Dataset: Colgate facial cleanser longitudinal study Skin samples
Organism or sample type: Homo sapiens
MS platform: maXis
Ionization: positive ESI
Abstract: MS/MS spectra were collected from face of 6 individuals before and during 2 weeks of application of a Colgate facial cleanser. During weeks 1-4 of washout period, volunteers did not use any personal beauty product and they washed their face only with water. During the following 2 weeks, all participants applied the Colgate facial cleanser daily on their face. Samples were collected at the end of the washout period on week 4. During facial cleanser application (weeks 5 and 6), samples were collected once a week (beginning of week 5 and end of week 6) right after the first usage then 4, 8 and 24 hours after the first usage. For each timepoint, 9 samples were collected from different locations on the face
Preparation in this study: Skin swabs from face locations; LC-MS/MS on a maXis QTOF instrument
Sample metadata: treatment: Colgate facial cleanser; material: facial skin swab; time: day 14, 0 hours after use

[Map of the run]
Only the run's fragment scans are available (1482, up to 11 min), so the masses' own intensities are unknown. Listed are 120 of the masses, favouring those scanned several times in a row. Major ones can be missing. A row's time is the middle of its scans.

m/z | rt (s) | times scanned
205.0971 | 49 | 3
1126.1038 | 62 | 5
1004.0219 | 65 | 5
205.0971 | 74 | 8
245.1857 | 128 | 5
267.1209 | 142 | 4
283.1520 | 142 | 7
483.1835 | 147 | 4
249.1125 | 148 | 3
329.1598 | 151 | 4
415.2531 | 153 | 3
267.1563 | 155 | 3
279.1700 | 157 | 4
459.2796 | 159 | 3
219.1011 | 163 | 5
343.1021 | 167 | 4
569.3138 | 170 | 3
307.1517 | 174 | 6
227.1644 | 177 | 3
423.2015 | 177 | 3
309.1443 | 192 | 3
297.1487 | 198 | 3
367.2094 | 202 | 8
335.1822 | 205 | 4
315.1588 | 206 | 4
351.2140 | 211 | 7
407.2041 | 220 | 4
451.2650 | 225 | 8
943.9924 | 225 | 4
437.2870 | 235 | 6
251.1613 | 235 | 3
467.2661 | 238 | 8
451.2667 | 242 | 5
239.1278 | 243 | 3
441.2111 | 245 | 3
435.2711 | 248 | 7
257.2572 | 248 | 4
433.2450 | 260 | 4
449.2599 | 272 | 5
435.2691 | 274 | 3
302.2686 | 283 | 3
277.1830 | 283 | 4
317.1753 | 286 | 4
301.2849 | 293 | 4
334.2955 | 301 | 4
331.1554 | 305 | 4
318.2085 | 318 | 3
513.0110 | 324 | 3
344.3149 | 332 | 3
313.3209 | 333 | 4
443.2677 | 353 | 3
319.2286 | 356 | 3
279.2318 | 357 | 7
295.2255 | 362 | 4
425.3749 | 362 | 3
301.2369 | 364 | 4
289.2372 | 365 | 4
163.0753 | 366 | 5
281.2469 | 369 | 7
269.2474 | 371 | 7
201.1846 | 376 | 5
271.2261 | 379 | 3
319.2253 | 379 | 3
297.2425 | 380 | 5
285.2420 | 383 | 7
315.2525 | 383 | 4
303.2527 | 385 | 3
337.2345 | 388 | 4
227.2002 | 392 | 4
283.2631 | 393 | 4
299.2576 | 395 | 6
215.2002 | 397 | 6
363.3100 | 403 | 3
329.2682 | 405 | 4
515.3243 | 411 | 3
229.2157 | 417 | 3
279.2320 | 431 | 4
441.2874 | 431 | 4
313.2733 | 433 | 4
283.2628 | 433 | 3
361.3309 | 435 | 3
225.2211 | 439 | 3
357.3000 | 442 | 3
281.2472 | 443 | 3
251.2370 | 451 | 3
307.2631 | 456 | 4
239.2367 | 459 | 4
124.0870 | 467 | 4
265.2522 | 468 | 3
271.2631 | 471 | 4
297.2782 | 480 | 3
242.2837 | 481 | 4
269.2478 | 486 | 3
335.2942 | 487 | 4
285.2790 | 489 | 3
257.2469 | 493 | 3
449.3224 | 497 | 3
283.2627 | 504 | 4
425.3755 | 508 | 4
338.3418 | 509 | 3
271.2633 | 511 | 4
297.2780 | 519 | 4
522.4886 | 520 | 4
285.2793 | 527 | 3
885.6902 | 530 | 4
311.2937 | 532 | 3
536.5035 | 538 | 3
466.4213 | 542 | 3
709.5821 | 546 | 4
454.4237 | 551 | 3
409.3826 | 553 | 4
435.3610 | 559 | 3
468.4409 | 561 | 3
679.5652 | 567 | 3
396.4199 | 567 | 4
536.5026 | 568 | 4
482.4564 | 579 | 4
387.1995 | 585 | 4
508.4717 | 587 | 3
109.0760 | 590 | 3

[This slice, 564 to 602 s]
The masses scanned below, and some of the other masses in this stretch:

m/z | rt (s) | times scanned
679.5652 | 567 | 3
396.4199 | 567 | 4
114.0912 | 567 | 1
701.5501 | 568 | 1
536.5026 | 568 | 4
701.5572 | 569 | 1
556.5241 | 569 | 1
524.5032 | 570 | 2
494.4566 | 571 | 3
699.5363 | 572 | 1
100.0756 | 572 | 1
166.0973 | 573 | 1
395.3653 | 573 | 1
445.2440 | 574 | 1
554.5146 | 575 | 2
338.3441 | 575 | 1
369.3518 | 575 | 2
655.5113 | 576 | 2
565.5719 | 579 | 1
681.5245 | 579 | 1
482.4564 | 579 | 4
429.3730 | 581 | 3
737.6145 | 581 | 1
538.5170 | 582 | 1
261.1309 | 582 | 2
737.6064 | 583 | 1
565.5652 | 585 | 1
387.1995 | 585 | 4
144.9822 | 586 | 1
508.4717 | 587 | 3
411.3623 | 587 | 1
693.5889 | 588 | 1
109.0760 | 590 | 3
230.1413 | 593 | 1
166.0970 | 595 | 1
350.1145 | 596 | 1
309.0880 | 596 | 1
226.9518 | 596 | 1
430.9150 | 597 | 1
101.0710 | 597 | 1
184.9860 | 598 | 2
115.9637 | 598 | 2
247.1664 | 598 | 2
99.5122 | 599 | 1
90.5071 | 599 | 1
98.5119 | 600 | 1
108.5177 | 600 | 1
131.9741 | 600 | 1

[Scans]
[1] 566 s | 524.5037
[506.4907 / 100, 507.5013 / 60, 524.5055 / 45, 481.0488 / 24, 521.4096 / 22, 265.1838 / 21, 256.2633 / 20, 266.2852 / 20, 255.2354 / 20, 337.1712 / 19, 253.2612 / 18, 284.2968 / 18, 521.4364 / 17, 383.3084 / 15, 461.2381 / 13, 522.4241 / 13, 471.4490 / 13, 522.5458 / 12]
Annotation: Probably Cer 33:1;O2, C33H65NO3, as [M+H]+.

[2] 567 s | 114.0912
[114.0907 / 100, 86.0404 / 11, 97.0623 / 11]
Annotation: Composition C6H12NO+; not identified further. This scan alone may not settle the call.

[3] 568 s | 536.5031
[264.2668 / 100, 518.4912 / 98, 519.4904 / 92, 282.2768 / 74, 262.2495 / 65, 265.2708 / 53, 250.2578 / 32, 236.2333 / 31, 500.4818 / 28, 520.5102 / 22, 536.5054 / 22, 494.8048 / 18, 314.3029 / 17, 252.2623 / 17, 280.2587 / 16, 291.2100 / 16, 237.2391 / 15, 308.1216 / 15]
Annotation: Cer 34:2;O2, C34H65NO3, [M+H]+; ceramide by its class-specific fragments.
Peak formulas, by exact mass:
m/z 264.2668 C18H34N+
m/z 282.2768 C18H36NO+
m/z 314.3029 C19H40NO2+
m/z 500.4818 C34H62NO+ (loss of 2 H2O)
m/z 518.4912 C34H64NO2+ (loss of H2O)
m/z 536.5054 precursor

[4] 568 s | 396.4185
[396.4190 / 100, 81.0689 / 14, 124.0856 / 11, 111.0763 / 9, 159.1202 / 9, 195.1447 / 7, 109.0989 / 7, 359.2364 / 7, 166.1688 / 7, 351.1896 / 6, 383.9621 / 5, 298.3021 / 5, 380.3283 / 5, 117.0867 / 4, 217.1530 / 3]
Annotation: Ion formula probably C26H54NO+. This scan alone may not settle the call.

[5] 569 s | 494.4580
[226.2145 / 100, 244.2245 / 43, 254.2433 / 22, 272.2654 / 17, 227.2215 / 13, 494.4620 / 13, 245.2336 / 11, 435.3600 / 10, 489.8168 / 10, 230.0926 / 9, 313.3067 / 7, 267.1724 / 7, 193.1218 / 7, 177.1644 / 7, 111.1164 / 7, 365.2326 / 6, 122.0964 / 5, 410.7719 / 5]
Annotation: Ion formula probably C31H60NO3+. This scan alone may not settle the call.
Peak formulas, by exact mass:
m/z 111.1164 C8H15+
m/z 122.0964 C8H12N+
m/z 177.1644 C13H21+
m/z 193.1218 C12H17O2+
m/z 226.2145 C14H28NO+

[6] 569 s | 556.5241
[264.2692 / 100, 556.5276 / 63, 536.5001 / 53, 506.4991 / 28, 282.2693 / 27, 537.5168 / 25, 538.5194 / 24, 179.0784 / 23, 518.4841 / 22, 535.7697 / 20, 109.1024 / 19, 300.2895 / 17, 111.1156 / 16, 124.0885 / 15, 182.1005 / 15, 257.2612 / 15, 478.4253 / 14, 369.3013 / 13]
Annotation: Fragments with one fitting formula: 111.1156 C8H15+. No confident formula. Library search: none.

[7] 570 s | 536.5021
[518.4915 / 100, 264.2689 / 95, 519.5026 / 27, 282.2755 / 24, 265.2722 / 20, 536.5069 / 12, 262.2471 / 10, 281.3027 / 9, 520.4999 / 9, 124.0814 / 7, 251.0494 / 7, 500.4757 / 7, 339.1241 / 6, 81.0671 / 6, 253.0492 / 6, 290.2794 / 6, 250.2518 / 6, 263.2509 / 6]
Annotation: Tentatively the lipid Cer 34:2;O2 (C34H65NO3, [M+H]+).
Peak formulas, by exact mass:
m/z 250.2518 C17H32N+
m/z 264.2689 C18H34N+
m/z 518.4915 C34H64NO2+ (loss of H2O)
m/z 536.5069 precursor

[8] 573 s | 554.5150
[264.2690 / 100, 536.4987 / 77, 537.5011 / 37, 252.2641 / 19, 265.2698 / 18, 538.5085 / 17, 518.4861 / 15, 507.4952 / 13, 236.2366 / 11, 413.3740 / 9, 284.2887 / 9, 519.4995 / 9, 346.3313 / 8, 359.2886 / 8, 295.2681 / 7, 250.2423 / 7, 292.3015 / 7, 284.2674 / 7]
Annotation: Likely formula C34H67NO4 ([M+H]+, ion C34H68NO4+). This scan alone may not settle the call.
Peak formulas, by exact mass:
m/z 236.2366 C16H30N+
m/z 264.2690 C18H34N+
m/z 292.3015 C20H38N+
m/z 346.3313 C20H44NO3+
m/z 536.4987 C34H66NO3+ (loss of H2O)

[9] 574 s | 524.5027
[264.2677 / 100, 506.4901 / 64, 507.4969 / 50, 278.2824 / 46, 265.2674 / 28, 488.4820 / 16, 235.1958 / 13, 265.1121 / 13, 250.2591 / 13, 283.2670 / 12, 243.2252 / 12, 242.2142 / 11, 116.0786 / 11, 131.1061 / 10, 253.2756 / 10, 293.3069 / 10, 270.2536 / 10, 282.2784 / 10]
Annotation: ceramide; Cer 33:1;O2; C33H65NO3; [M+H]+. Only the total of carbons and double bonds is known.
Peak formulas, by exact mass:
m/z 131.1061 C7H15O2+
m/z 264.2677 C18H34N+
m/z 278.2824 C19H36N+
m/z 282.2784 C18H36NO+
m/z 488.4820 C33H62NO+ (loss of 2 H2O)
m/z 506.4901 C33H64NO2+ (loss of H2O)

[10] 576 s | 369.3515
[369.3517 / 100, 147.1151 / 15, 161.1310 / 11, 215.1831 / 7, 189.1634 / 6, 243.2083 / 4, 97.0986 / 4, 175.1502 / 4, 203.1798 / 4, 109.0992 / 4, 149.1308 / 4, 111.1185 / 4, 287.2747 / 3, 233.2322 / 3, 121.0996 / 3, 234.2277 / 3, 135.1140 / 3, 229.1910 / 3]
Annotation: Composition C27H45+; not identified further.

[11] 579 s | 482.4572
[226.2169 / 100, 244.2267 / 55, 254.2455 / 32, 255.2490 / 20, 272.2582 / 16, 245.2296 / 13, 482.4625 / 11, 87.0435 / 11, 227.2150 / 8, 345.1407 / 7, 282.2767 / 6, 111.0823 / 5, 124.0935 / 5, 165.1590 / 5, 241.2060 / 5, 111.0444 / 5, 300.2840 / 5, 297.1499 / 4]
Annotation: Likely formula C30H59NO3 ([M+H]+, ion C30H60NO3+).
Chance of each structure for C30H59NO3 [M+H]+:
16% CCCCCCCCCCCCCCCC(=O)OCCNC(=O)CCCCCCCCCCC (in silico)
84% other
Peak formulas, by exact mass:
m/z 87.0435 C4H7O2+
m/z 111.0444 C6H7O2+
m/z 226.2169 C14H28NO+
m/z 244.2267 C14H30NO2+
m/z 254.2455 C16H32NO+
m/z 272.2582 C16H34NO2+
m/z 282.2767 C18H36NO+

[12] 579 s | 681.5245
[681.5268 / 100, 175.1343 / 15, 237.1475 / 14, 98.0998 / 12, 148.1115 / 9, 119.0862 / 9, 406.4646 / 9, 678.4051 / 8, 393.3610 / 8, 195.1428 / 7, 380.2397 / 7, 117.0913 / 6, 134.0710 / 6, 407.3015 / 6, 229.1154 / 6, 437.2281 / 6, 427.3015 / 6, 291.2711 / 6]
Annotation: Fragments with one fitting formula: 148.1115 C10H14N+, 119.0862 C9H11+. No confident formula. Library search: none.

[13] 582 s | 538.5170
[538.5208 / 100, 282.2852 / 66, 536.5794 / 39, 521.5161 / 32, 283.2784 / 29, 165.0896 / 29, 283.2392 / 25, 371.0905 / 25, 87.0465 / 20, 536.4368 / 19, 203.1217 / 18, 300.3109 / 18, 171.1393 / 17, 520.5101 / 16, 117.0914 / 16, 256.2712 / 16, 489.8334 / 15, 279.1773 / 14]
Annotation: Ion formula probably C34H68NO3+. Much of the strong signal is not assigned to this ion.

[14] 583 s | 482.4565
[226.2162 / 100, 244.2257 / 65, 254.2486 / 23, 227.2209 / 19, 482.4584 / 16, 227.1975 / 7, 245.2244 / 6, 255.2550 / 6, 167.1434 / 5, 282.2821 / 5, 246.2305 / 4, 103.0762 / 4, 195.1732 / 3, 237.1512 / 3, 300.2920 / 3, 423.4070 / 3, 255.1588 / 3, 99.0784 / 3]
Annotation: Likely formula C30H59NO3 ([M+H]+, ion C30H60NO3+). Likely class: Fatty Acyls.
Chance of each structure for C30H59NO3 [M+H]+:
16% CCCCCCCCCCCCCCCC(=O)OCCNC(=O)CCCCCCCCCCC (in silico)
84% other
Peak formulas, by exact mass:
m/z 103.0762 C5H11O2+
m/z 167.1434 C11H19O+
m/z 226.2162 C14H28NO+
m/z 244.2257 C14H30NO2+
m/z 245.2244 C18H29+
m/z 254.2486 C16H32NO+
m/z 482.4584 precursor

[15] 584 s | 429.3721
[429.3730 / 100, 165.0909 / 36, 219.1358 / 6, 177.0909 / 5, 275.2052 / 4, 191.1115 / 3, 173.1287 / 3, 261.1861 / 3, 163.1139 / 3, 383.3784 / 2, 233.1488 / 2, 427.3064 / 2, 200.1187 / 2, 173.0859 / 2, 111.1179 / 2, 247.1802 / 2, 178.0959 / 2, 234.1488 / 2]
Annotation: Ion formula probably C29H49O2+.
Peak formulas, by exact mass:
m/z 111.1179 C8H15+
m/z 165.0909 C10H13O2+
m/z 177.0909 C11H13O2+
m/z 219.1358 C14H19O2+
m/z 261.1861 C17H25O2+
m/z 429.3730 precursor

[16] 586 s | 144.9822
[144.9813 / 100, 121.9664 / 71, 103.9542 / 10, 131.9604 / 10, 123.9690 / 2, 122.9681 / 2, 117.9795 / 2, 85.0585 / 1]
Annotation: Reads as inorganic or metal-containing ion.

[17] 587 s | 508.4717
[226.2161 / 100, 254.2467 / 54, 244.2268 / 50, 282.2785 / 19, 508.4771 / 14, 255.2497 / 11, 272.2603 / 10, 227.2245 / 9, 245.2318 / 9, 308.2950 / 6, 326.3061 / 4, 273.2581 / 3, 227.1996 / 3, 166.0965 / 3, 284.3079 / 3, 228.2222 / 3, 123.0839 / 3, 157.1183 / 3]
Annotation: Probably Cer 32:2;O2, C32H61NO3, as [M+H]+.
Peak formulas, by exact mass:
m/z 226.2161 C14H28NO+
m/z 244.2268 C14H30NO2+
m/z 254.2467 C16H32NO+
m/z 272.2603 C16H34NO2+
m/z 282.2785 C18H36NO+
m/z 308.2950 C20H38NO+
m/z 326.3061 C20H40NO2+
m/z 508.4771 precursor

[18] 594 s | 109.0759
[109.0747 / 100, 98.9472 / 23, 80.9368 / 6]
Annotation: Ion formula probably C6H9N2+. This scan alone may not settle the call.

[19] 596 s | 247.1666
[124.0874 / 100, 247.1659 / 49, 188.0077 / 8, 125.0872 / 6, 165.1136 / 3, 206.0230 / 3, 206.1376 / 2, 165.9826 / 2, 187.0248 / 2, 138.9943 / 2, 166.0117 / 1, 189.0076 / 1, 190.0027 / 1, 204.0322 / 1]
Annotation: Composition C12H19N6+; not identified further. This scan alone may not settle the call.
Peak formulas, by exact mass:
m/z 124.0874 C6H10N3+
m/z 247.1659 precursor

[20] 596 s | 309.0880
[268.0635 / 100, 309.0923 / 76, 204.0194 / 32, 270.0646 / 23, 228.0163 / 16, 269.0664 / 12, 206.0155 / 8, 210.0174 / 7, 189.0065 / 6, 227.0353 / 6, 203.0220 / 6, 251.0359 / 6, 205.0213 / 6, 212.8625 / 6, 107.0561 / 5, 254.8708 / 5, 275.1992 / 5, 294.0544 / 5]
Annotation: Ion formula probably C17H14ClN4+. This scan alone may not settle the call.
Peak formulas, by exact mass:
m/z 227.0353 C13H8ClN2+ (loss of C4H6N2)
m/z 251.0359 C15H8ClN2+ (loss of C2H6N2)
m/z 268.0635 C15H11ClN3+ (loss of C2H3N)
m/z 309.0923 precursor

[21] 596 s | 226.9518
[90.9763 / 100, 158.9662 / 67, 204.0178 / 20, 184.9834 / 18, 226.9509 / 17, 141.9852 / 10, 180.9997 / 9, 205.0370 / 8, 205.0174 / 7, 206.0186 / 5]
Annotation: Reads as salt cluster ion.

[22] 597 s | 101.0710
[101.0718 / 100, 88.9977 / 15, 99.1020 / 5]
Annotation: Ion formula probably C4H9N2O+. This scan alone may not settle the call.

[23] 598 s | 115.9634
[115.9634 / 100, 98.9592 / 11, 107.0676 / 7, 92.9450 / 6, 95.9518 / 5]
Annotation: Reads as inorganic or metal-containing ion. This scan alone may not settle the call.

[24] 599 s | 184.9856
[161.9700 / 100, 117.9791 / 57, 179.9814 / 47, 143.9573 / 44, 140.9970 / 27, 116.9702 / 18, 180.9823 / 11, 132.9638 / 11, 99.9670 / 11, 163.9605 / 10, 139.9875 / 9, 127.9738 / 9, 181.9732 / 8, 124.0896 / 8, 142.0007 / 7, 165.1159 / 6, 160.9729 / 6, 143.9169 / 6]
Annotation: Reads as inorganic or metal-containing ion.

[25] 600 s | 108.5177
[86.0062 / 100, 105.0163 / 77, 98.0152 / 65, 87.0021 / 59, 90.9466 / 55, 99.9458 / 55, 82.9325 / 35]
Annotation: Reads as inorganic or metal-containing ion. This scan alone may not settle the call.

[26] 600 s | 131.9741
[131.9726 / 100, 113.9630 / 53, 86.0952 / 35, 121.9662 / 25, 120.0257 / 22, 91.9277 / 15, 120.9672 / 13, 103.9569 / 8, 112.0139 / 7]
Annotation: Reads as inorganic or metal-containing ion.

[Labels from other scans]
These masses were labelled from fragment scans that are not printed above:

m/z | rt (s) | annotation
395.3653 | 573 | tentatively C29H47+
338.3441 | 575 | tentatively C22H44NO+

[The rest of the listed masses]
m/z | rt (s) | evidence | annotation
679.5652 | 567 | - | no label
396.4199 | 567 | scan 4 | tentatively C26H54NO+
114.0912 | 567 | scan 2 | probably C6H12NO+
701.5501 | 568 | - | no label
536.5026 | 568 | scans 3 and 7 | Cer 34:2;O2, C34H65NO3 [M+H]+
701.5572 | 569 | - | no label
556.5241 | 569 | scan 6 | no label
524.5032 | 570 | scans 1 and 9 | likely Cer 33:1;O2, C33H65NO3 [M+H]+
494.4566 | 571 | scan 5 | tentatively C31H60NO3+
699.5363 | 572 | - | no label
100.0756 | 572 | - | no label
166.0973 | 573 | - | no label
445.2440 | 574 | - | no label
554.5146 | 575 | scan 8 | probably C34H67NO4 [M+H]+
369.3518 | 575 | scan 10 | probably C27H45+
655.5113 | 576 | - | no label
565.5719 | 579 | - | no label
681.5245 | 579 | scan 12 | no label
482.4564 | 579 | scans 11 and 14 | probably C30H59NO3 [M+H]+
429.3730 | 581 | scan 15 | tentatively C29H49O2+
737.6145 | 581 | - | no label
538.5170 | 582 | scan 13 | tentatively C34H68NO3+ (the spectrum may be mixed)
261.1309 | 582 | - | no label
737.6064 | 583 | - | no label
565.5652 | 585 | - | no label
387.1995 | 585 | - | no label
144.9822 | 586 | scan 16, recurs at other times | probably an inorganic or metal-containing ion (perhaps background, or a peak's tail)
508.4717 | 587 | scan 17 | likely Cer 32:2;O2, C32H61NO3 [M+H]+
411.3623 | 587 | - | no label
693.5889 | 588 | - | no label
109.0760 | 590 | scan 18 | tentatively C6H9N2+
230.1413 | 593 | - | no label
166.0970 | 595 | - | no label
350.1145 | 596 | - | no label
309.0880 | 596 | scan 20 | tentatively C17H14ClN4+
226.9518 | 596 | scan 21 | probably a salt cluster ion
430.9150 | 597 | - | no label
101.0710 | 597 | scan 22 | tentatively C4H9N2O+
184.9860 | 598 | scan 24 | probably an inorganic or metal-containing ion
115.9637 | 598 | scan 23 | probably an inorganic or metal-containing ion
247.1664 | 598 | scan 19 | probably C12H19N6+
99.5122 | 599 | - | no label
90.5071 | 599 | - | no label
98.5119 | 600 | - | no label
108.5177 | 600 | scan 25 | probably an inorganic or metal-containing ion
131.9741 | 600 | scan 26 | probably an inorganic or metal-containing ion